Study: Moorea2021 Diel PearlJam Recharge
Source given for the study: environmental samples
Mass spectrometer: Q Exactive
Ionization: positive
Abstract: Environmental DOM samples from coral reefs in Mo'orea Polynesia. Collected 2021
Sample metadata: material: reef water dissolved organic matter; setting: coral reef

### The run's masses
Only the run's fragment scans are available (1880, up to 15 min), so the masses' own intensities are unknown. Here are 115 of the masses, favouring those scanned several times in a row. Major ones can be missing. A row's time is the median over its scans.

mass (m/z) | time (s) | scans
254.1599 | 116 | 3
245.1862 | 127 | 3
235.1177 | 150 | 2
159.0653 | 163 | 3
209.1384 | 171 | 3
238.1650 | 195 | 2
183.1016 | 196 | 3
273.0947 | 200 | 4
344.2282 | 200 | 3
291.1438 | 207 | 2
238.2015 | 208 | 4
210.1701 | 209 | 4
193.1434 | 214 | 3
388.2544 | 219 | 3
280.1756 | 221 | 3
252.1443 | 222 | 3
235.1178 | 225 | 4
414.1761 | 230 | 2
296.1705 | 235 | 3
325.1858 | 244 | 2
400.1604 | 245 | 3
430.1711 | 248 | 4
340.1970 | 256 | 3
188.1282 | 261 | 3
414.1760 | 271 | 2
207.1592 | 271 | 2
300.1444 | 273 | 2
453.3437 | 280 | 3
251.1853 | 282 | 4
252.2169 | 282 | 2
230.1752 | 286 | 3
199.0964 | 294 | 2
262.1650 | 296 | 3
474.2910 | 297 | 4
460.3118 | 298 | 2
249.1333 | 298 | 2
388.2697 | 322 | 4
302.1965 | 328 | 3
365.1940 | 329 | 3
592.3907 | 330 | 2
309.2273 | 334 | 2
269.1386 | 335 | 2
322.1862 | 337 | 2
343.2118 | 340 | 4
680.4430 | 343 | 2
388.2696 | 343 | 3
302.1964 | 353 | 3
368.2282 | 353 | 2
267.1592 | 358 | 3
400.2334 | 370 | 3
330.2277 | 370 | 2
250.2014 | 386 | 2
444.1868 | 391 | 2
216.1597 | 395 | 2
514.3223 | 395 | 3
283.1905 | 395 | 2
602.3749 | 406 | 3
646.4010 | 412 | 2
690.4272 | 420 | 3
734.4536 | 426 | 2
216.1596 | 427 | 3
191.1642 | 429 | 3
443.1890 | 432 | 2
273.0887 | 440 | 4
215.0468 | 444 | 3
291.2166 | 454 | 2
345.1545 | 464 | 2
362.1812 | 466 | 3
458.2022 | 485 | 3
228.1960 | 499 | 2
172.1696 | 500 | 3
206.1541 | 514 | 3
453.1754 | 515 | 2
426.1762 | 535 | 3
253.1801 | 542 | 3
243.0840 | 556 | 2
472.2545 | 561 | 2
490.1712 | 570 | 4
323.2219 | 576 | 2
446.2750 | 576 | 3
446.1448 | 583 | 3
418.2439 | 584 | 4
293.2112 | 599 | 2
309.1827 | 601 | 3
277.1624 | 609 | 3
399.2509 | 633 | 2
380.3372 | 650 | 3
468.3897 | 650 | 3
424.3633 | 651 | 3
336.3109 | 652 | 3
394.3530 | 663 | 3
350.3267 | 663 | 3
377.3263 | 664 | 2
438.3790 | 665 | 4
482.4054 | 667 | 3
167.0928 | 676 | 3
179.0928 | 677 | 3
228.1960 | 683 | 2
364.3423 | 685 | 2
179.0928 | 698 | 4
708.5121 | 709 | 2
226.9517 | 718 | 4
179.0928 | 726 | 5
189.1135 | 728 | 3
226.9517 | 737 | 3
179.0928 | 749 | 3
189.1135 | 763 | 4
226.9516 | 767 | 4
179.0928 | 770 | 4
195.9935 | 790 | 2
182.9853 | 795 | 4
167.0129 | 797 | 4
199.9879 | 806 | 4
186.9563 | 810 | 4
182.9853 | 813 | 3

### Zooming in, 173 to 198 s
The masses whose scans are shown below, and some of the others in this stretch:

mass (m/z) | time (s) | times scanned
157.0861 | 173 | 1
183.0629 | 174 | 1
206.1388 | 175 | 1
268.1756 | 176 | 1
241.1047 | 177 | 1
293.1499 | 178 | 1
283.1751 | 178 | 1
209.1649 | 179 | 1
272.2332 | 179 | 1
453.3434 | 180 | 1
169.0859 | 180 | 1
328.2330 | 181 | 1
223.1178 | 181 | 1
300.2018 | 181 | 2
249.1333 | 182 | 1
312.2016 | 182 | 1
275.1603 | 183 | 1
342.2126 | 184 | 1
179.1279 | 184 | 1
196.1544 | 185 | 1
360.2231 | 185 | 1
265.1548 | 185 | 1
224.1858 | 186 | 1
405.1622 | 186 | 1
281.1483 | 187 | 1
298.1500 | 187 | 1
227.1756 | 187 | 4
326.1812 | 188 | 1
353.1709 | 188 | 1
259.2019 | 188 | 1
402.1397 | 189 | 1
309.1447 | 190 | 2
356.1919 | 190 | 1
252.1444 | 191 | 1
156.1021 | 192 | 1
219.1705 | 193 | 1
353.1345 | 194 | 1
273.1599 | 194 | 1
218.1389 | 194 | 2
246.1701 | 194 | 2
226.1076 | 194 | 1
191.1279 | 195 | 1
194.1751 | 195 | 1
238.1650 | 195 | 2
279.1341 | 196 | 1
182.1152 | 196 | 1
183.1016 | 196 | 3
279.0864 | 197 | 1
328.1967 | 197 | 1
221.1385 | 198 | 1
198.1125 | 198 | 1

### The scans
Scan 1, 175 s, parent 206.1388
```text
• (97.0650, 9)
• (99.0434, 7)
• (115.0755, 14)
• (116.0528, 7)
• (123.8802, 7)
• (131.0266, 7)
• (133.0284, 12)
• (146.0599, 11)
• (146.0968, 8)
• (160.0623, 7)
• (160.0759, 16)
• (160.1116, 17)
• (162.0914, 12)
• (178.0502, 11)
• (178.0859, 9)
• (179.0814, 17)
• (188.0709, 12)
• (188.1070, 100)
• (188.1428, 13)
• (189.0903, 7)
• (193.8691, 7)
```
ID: Tentative composition C9H20NO4+. This scan alone may not settle the call.

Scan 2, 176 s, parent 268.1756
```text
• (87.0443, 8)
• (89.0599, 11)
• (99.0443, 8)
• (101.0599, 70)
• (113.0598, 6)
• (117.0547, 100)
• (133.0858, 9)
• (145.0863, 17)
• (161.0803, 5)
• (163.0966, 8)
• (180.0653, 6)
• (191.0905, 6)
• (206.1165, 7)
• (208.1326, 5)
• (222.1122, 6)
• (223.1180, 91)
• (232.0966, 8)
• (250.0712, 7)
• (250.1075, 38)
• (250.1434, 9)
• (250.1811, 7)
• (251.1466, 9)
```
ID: Likely formula C11H22O6 ([M+NH4]+, ion C11H26NO6+).
Assigned peaks:
87.0443 C4H7O2+
89.0599 C4H9O2+
99.0443 C5H7O2+
101.0599 C5H9O2+
113.0598 C6H9O2+
117.0547 C5H9O3+
133.0858 C6H13O3+
145.0863 C7H13O3+
163.0966 C7H15O4+
223.1180 C9H19O6+

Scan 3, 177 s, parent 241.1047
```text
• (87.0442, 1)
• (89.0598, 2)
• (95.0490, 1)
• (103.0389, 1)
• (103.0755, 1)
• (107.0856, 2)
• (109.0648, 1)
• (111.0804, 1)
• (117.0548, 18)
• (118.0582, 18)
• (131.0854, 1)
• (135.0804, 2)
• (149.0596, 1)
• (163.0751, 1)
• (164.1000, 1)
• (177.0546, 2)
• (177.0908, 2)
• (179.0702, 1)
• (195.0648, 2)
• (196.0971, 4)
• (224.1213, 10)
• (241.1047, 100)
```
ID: Small ions: 131.0854 C10H11+, 117.0548 C5H9O3+, 111.0804 C7H11O+, 103.0755 C5H11O2+, 103.0389 C4H7O3+, 89.0598 C4H9O2+, 87.0442 C4H7O2+.

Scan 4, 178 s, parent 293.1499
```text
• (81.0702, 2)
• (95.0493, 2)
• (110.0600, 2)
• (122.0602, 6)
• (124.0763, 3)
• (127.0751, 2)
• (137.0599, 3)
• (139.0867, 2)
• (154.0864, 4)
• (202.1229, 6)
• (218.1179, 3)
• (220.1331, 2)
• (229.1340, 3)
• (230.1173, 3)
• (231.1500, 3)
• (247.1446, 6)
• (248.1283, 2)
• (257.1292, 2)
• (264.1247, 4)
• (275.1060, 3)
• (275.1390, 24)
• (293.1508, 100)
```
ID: The ion is C15H21N2O4+.
Candidates for C15H20N2O4 [M+H]+, with the chance of each:
Epiderstatin, CC1CC(C)C(O)=NC1=CC(=O)CC1CC(=O)N=C(O)C1: 0.30
Bripiodionen, CC(C)C1OC(=C2C(=O)C(CC(N)=O)N=C2O)C=CC1C: 0.03
something else: 0.67
Assigned peaks:
81.0702 C6H9+
95.0493 C6H7O+
110.0600 C6H8NO+
122.0602 C7H8NO+
124.0763 C7H10NO+
127.0751 C7H11O2+
137.0599 C8H9O2+
139.0867 C7H11N2O+
154.0864 C8H12NO2+
202.1229 C13H16NO+
218.1179 C13H16NO2+
220.1331 C13H18NO2+
229.1340 C14H17N2O+
230.1173 C14H16NO2+
231.1500 C14H19N2O+
247.1446 C14H19N2O2+
248.1283 C14H18NO3+
257.1292 C15H17N2O2+
275.1390 C15H19N2O3+
293.1508 precursor

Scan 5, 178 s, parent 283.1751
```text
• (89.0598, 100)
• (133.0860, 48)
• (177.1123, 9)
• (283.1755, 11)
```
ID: Neutral formula C12H26O7 ([M+H]+); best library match Hexaethylene glycol, SMILES OCCOCCOCCOCCOCCOCCO. No standard was run, so an isomer is possible.
Assigned peaks:
89.0598 C4H9O2+ (piece *CCOCCO)
133.0860 C6H13O3+ (piece *CCOCCOCCO)
177.1123 C8H17O4+ (piece *CCOCCOCCOCCO)
283.1755 precursor

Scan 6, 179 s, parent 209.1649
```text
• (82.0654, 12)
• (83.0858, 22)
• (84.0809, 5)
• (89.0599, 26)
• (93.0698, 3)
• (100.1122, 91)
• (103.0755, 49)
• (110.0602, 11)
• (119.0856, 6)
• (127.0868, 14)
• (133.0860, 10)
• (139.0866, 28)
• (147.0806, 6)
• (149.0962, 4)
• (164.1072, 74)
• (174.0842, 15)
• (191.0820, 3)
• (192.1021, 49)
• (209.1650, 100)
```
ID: Tentative composition C12H21N2O+.
Assigned peaks:
82.0654 C5H8N+
83.0858 C6H11+
84.0809 C5H10N+
100.1122 C6H14N+
110.0602 C6H8NO+
119.0856 C9H11+
127.0868 C6H11N2O+
139.0866 C7H11N2O+
149.0962 C10H13O+
164.1072 C10H14NO+
209.1650 precursor

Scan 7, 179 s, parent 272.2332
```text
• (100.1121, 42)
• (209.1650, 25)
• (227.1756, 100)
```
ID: Tentative composition C14H30N3O2+. This scan alone may not settle the call.
Assigned peaks:
100.1121 C6H14N+
209.1650 C12H21N2O+
227.1756 C12H23N2O2+

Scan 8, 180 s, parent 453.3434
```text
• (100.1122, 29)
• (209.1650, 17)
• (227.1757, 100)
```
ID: The ion is C24H45N4O4+.
Assigned peaks:
100.1122 C6H14N+
209.1650 C12H21N2O+
227.1757 C12H23N2O2+

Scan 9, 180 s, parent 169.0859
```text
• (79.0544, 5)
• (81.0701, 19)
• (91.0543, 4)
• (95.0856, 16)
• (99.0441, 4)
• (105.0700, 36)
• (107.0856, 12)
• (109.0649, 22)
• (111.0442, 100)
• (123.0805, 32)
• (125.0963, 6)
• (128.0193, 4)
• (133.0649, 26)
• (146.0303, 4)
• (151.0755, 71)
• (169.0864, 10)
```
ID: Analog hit: Terrein | CC=CC1=CC(=O)C(O)C1O | [M+H]+ | delta +14.0157 | +CH2. That gives C9H12O3 ([M+H]+). The link is tentative.
Assigned peaks:
79.0544 C6H7+
81.0701 C6H9+
91.0543 C7H7+
95.0856 C7H11+
105.0700 C8H9+
107.0856 C8H11+
109.0649 C7H9O+
111.0442 C6H7O2+
123.0805 C8H11O+
133.0649 C9H9O+
151.0755 C9H11O2+
169.0864 precursor

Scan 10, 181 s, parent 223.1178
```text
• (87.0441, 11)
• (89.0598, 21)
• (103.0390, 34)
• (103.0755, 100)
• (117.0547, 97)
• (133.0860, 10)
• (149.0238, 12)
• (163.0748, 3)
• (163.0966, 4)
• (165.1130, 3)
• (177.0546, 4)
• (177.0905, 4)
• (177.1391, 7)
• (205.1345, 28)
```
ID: Likely formula C9H18O6 ([M+H]+, ion C9H19O6+). Likely class: Carboxylic acids and derivatives.
Assigned peaks:
87.0441 C4H7O2+
89.0598 C4H9O2+
103.0390 C4H7O3+
103.0755 C5H11O2+
117.0547 C5H9O3+
133.0860 C6H13O3+
163.0966 C7H15O4+

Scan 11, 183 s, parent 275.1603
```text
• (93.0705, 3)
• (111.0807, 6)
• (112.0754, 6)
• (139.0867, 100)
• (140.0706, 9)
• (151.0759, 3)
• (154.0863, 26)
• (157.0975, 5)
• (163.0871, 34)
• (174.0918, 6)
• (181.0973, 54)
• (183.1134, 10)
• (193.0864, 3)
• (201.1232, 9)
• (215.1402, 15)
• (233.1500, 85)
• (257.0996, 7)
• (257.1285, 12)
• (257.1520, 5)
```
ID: The ion is C12H23N2O5+.
Assigned peaks:
111.0807 C7H11O+
112.0754 C6H10NO+
139.0867 C7H11N2O+
140.0706 C7H10NO2+
154.0863 C8H12NO2+
157.0975 C7H13N2O2+
163.0871 C9H11N2O+
174.0918 C11H12NO+
181.0973 C9H13N2O2+
183.1134 C9H15N2O2+
201.1232 C9H17N2O3+
215.1402 C10H19N2O3+
233.1500 C10H21N2O4+

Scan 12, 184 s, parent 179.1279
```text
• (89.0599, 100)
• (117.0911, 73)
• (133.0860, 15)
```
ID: The ion is C8H19O4+. Likely class: Organooxygen compounds.
Assigned peaks:
89.0599 C4H9O2+
117.0911 C6H13O2+
133.0860 C6H13O3+

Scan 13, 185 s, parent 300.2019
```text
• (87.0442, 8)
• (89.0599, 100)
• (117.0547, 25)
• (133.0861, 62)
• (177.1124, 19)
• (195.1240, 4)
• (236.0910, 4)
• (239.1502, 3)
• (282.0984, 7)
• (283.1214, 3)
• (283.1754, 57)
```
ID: Appears at about the same time as scan 5, and the two masses fit one molecule, C12H26O7, as [M+H]+ there and [M+NH4]+ here. Hexaethylene glycol, OCCOCCOCCOCCOCCOCCO; C12H26O7, [M+NH4]+. No standard was run.
Candidates for C12H26O7 [M+NH4]+, with the chance of each:
Hexaethylene glycol, OCCOCCOCCOCCOCCOCCO: 0.94
something else: 0.06
Assigned peaks:
87.0442 C4H7O2+
89.0599 C4H9O2+ (piece *CCOCCO)
117.0547 C5H9O3+
133.0861 C6H13O3+ (piece *CCOCCOCCO)
283.1754 C12H27O7+

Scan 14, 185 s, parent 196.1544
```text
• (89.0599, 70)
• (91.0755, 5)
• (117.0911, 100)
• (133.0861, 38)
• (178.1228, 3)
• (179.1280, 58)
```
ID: [M+NH4]+ of C8H18O4, probably 2-[2-(2-Ethoxyethoxy)ethoxy]ethanol, CCOCCOCCOCCO. Likely class: Organooxygen compounds.
Candidates for C8H18O4 [M+NH4]+, with the chance of each:
2-[2-(2-Ethoxyethoxy)ethoxy]ethanol, CCOCCOCCOCCO: 0.74
something else: 0.26
Assigned peaks:
89.0599 C4H9O2+
91.0755 C4H11O2+
117.0911 C6H13O2+ (piece *CCOCCOCC)
133.0861 C6H13O3+
179.1280 C8H19O4+

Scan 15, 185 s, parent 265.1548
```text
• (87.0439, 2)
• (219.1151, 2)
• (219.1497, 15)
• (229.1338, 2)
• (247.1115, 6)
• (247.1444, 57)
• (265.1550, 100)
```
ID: The ion is C14H21N2O3+.
Assigned peaks:
219.1497 C13H19N2O+
247.1444 C14H19N2O2+
265.1550 precursor

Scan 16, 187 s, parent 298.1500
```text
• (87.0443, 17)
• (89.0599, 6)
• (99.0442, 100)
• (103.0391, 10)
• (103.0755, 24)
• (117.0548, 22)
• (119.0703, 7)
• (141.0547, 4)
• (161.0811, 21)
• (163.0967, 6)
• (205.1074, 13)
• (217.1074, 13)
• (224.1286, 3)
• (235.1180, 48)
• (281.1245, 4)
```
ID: Likely formula C11H20O8 ([M+NH4]+, ion C11H24NO8+).
Assigned peaks:
87.0443 C4H7O2+
89.0599 C4H9O2+
99.0442 C5H7O2+
103.0391 C4H7O3+
103.0755 C5H11O2+
117.0548 C5H9O3+
119.0703 C5H11O3+
161.0811 C7H13O4+
163.0967 C7H15O4+
205.1074 C9H17O5+
217.1074 C10H17O5+
235.1180 C10H19O6+

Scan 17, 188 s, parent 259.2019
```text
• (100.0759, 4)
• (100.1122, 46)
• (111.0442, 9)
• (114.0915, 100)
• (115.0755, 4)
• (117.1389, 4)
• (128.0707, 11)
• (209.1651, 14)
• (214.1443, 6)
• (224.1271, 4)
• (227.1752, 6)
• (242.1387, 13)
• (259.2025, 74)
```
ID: Likely formula C13H26N2O3 ([M+H]+, ion C13H27N2O3+). Likely class: Fatty Acyls.
Assigned peaks:
100.1122 C6H14N+
111.0442 C6H7O2+
114.0915 C6H12NO+
128.0707 C6H10NO2+
209.1651 C12H21N2O+
214.1443 C11H20NO3+
227.1752 C12H23N2O2+
259.2025 precursor

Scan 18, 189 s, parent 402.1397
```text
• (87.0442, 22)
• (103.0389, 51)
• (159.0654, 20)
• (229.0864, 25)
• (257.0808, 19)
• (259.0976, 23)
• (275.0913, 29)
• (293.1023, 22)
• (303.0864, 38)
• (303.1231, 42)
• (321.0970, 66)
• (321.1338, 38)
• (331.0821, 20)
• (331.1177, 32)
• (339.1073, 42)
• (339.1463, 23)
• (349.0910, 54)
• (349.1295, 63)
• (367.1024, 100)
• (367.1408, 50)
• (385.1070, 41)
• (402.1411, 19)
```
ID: Likely formula C17H20O10 ([M+NH4]+, ion C17H24NO10+).
Assigned peaks:
87.0442 C4H7O2+
103.0389 C4H7O3+
159.0654 C7H11O4+
229.0864 C14H13O3+
257.0808 C15H13O4+
259.0976 C15H15O4+
275.0913 C15H15O5+
293.1023 C15H17O6+
303.0864 C16H15O6+
321.0970 C16H17O7+
331.0821 C17H15O7+
339.1073 C16H19O8+
349.0910 C17H17O8+
367.1024 C17H19O9+
402.1411 precursor

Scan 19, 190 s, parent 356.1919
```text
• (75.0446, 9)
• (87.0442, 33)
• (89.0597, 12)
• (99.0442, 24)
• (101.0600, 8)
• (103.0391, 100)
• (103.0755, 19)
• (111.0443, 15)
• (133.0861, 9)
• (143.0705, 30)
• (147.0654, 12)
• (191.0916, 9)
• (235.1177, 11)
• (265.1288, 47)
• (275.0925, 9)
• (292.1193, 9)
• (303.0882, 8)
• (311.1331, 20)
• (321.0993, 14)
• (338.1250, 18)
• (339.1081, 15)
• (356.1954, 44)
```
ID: Likely formula C14H26O9 ([M+NH4]+, ion C14H30NO9+).
Candidates for C14H26O9 [M+NH4]+, with the chance of each:
CCOC(=O)COCCOCCOCCOCCOCC(=O)O: 0.21
something else: 0.79
Assigned peaks:
75.0446 C3H7O2+
87.0442 C4H7O2+
89.0597 C4H9O2+
99.0442 C5H7O2+
101.0600 C5H9O2+
103.0391 C4H7O3+
103.0755 C5H11O2+
111.0443 C6H7O2+
133.0861 C6H13O3+
143.0705 C7H11O3+
147.0654 C6H11O4+
191.0916 C8H15O5+
235.1177 C10H19O6+
265.1288 C11H21O7+
311.1331 C12H23O9+
356.1954 precursor

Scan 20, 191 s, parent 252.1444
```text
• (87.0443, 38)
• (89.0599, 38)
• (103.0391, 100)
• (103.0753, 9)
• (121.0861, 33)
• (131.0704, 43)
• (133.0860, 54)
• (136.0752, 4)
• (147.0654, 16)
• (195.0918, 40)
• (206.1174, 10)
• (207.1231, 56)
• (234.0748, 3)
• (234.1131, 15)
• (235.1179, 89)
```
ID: Likely formula C10H18O6 ([M+NH4]+, ion C10H22NO6+).
Candidates for C10H18O6 [M+NH4]+, with the chance of each:
O=C1COCCOCCOCCOCCO1 (in silico): 0.17
OCCOC=COC=COCCOCCO: 0.08
something else: 0.75
Assigned peaks:
87.0443 C4H7O2+
89.0599 C4H9O2+
103.0391 C4H7O3+
103.0753 C5H11O2+
121.0861 C5H13O3+
131.0704 C6H11O3+
133.0860 C6H13O3+
147.0654 C6H11O4+
207.1231 C9H19O5+
235.1179 C10H19O6+

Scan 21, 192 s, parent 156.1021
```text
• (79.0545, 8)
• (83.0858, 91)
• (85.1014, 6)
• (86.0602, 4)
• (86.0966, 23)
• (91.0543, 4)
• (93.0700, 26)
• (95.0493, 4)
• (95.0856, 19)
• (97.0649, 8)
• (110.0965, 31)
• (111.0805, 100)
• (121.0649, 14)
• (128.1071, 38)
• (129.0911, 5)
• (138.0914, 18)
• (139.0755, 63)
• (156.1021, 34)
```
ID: Level 3: related to the [M+H-H2O]+ ion of Norepinephrine, NCC(O)c1ccc(O)c(O)c1, with +H4 (+4.0313 Da). That gives C8H14NO2+. The formula is firmer than the structure.
Assigned peaks:
79.0545 C6H7+
83.0858 C6H11+
85.1014 C6H13+
91.0543 C7H7+
93.0700 C7H9+
95.0493 C6H7O+
95.0856 C7H11+
97.0649 C6H9O+
110.0965 C7H12N+
111.0805 C7H11O+
128.1071 C7H14NO+
129.0911 C7H13O2+
138.0914 C8H12NO+
139.0755 C8H11O2+
156.1021 precursor

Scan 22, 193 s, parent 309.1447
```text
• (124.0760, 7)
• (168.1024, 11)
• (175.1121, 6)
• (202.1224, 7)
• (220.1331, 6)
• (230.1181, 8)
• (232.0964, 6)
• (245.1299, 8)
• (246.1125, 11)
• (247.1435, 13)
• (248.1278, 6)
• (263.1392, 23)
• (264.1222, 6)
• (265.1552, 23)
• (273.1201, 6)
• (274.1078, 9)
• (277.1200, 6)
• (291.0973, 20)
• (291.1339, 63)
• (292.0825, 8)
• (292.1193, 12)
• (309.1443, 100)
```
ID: The ion is C15H21N2O5+.
Assigned peaks:
124.0760 C7H10NO+
168.1024 C9H14NO2+
175.1121 C12H15O+
202.1224 C13H16NO+
220.1331 C13H18NO2+
230.1181 C14H16NO2+
232.0964 C13H14NO3+
246.1125 C14H16NO3+
247.1435 C14H19N2O2+
248.1278 C14H18NO3+
263.1392 C14H19N2O3+
265.1552 C14H21N2O3+
274.1078 C15H16NO4+
291.1339 C15H19N2O4+
292.1193 C15H18NO5+
309.1443 precursor

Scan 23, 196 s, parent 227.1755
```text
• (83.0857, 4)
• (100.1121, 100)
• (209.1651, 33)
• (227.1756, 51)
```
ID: The ion is C12H23N2O2+.
Assigned peaks:
83.0857 C6H11+
100.1121 C6H14N+
209.1651 C12H21N2O+
227.1756 precursor

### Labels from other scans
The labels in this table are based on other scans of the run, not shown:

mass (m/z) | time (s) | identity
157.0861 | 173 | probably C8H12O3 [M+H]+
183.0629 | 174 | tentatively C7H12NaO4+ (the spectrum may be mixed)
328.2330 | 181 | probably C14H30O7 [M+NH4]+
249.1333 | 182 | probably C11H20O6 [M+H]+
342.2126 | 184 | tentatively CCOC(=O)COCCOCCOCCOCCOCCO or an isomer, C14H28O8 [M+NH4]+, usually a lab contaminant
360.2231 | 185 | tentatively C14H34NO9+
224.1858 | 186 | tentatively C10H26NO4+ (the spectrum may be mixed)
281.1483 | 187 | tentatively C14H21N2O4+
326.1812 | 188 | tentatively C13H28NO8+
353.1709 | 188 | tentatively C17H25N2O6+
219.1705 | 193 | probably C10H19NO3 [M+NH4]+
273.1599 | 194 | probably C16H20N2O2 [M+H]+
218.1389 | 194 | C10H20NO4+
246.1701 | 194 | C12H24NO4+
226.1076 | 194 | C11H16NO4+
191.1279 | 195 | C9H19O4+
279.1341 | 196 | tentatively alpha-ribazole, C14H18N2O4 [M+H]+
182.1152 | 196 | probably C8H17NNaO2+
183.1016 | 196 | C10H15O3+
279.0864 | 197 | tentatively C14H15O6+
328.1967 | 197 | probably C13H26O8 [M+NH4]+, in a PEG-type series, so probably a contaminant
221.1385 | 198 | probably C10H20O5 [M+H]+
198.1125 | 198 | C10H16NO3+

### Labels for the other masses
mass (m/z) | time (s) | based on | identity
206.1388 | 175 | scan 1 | tentatively C9H20NO4+
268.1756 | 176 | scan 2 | probably C11H22O6 [M+NH4]+
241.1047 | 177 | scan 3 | unknown
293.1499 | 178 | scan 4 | C15H21N2O4+
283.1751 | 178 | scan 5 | putatively Hexaethylene glycol, C12H26O7 [M+H]+, usually a lab contaminant
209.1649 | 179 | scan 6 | tentatively C12H21N2O+
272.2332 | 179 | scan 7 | tentatively C14H30N3O2+
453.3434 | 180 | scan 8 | C24H45N4O4+
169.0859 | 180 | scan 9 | probably C9H12O3 [M+H]+
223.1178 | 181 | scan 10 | probably C9H18O6 [M+H]+
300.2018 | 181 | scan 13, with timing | probably [M+NH4]+ of the molecule that gives 283.1751 (putatively Hexaethylene glycol), usually a lab contaminant
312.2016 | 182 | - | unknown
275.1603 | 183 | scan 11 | C12H23N2O5+
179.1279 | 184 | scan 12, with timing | probably [M+H]+ of the molecule that gives 196.1544 (likely 2-[2-(2-Ethoxyethoxy)ethoxy]ethanol), usually a lab contaminant
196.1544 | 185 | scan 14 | likely 2-[2-(2-Ethoxyethoxy)ethoxy]ethanol, C8H18O4 [M+NH4]+, usually a lab contaminant
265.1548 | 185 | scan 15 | C14H21N2O3+
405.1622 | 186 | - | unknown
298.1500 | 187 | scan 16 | probably C11H20O8 [M+NH4]+
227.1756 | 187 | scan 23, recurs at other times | C12H23N2O2+ (perhaps background, or a peak's tail)
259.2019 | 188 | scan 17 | probably C13H26N2O3 [M+H]+
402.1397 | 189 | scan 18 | probably C17H20O10 [M+NH4]+
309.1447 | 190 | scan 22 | C15H21N2O5+
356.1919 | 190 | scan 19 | probably C14H26O9 [M+NH4]+
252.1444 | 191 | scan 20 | probably C10H18O6 [M+NH4]+
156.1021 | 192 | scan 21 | C8H14NO2+
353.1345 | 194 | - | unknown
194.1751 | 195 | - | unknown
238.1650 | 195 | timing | probably [M+NH4]+ of the molecule that gives 221.1385 (C10H20O5)

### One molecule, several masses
- At 178 s, 2 masses probably come from one molecule, putatively Hexaethylene glycol (C12H26O7), usually a lab contaminant: 283.1751 [M+H]+ and 300.2018 [M+NH4]+.
- At 185 s, 2 masses probably come from one molecule, likely 2-[2-(2-Ethoxyethoxy)ethoxy]ethanol (C8H18O4), usually a lab contaminant: 196.1544 [M+NH4]+ and 179.1279 [M+H]+.
- At 198 s, 2 masses probably come from one molecule, C10H20O5: 221.1385 [M+H]+ and 238.1650 [M+NH4]+.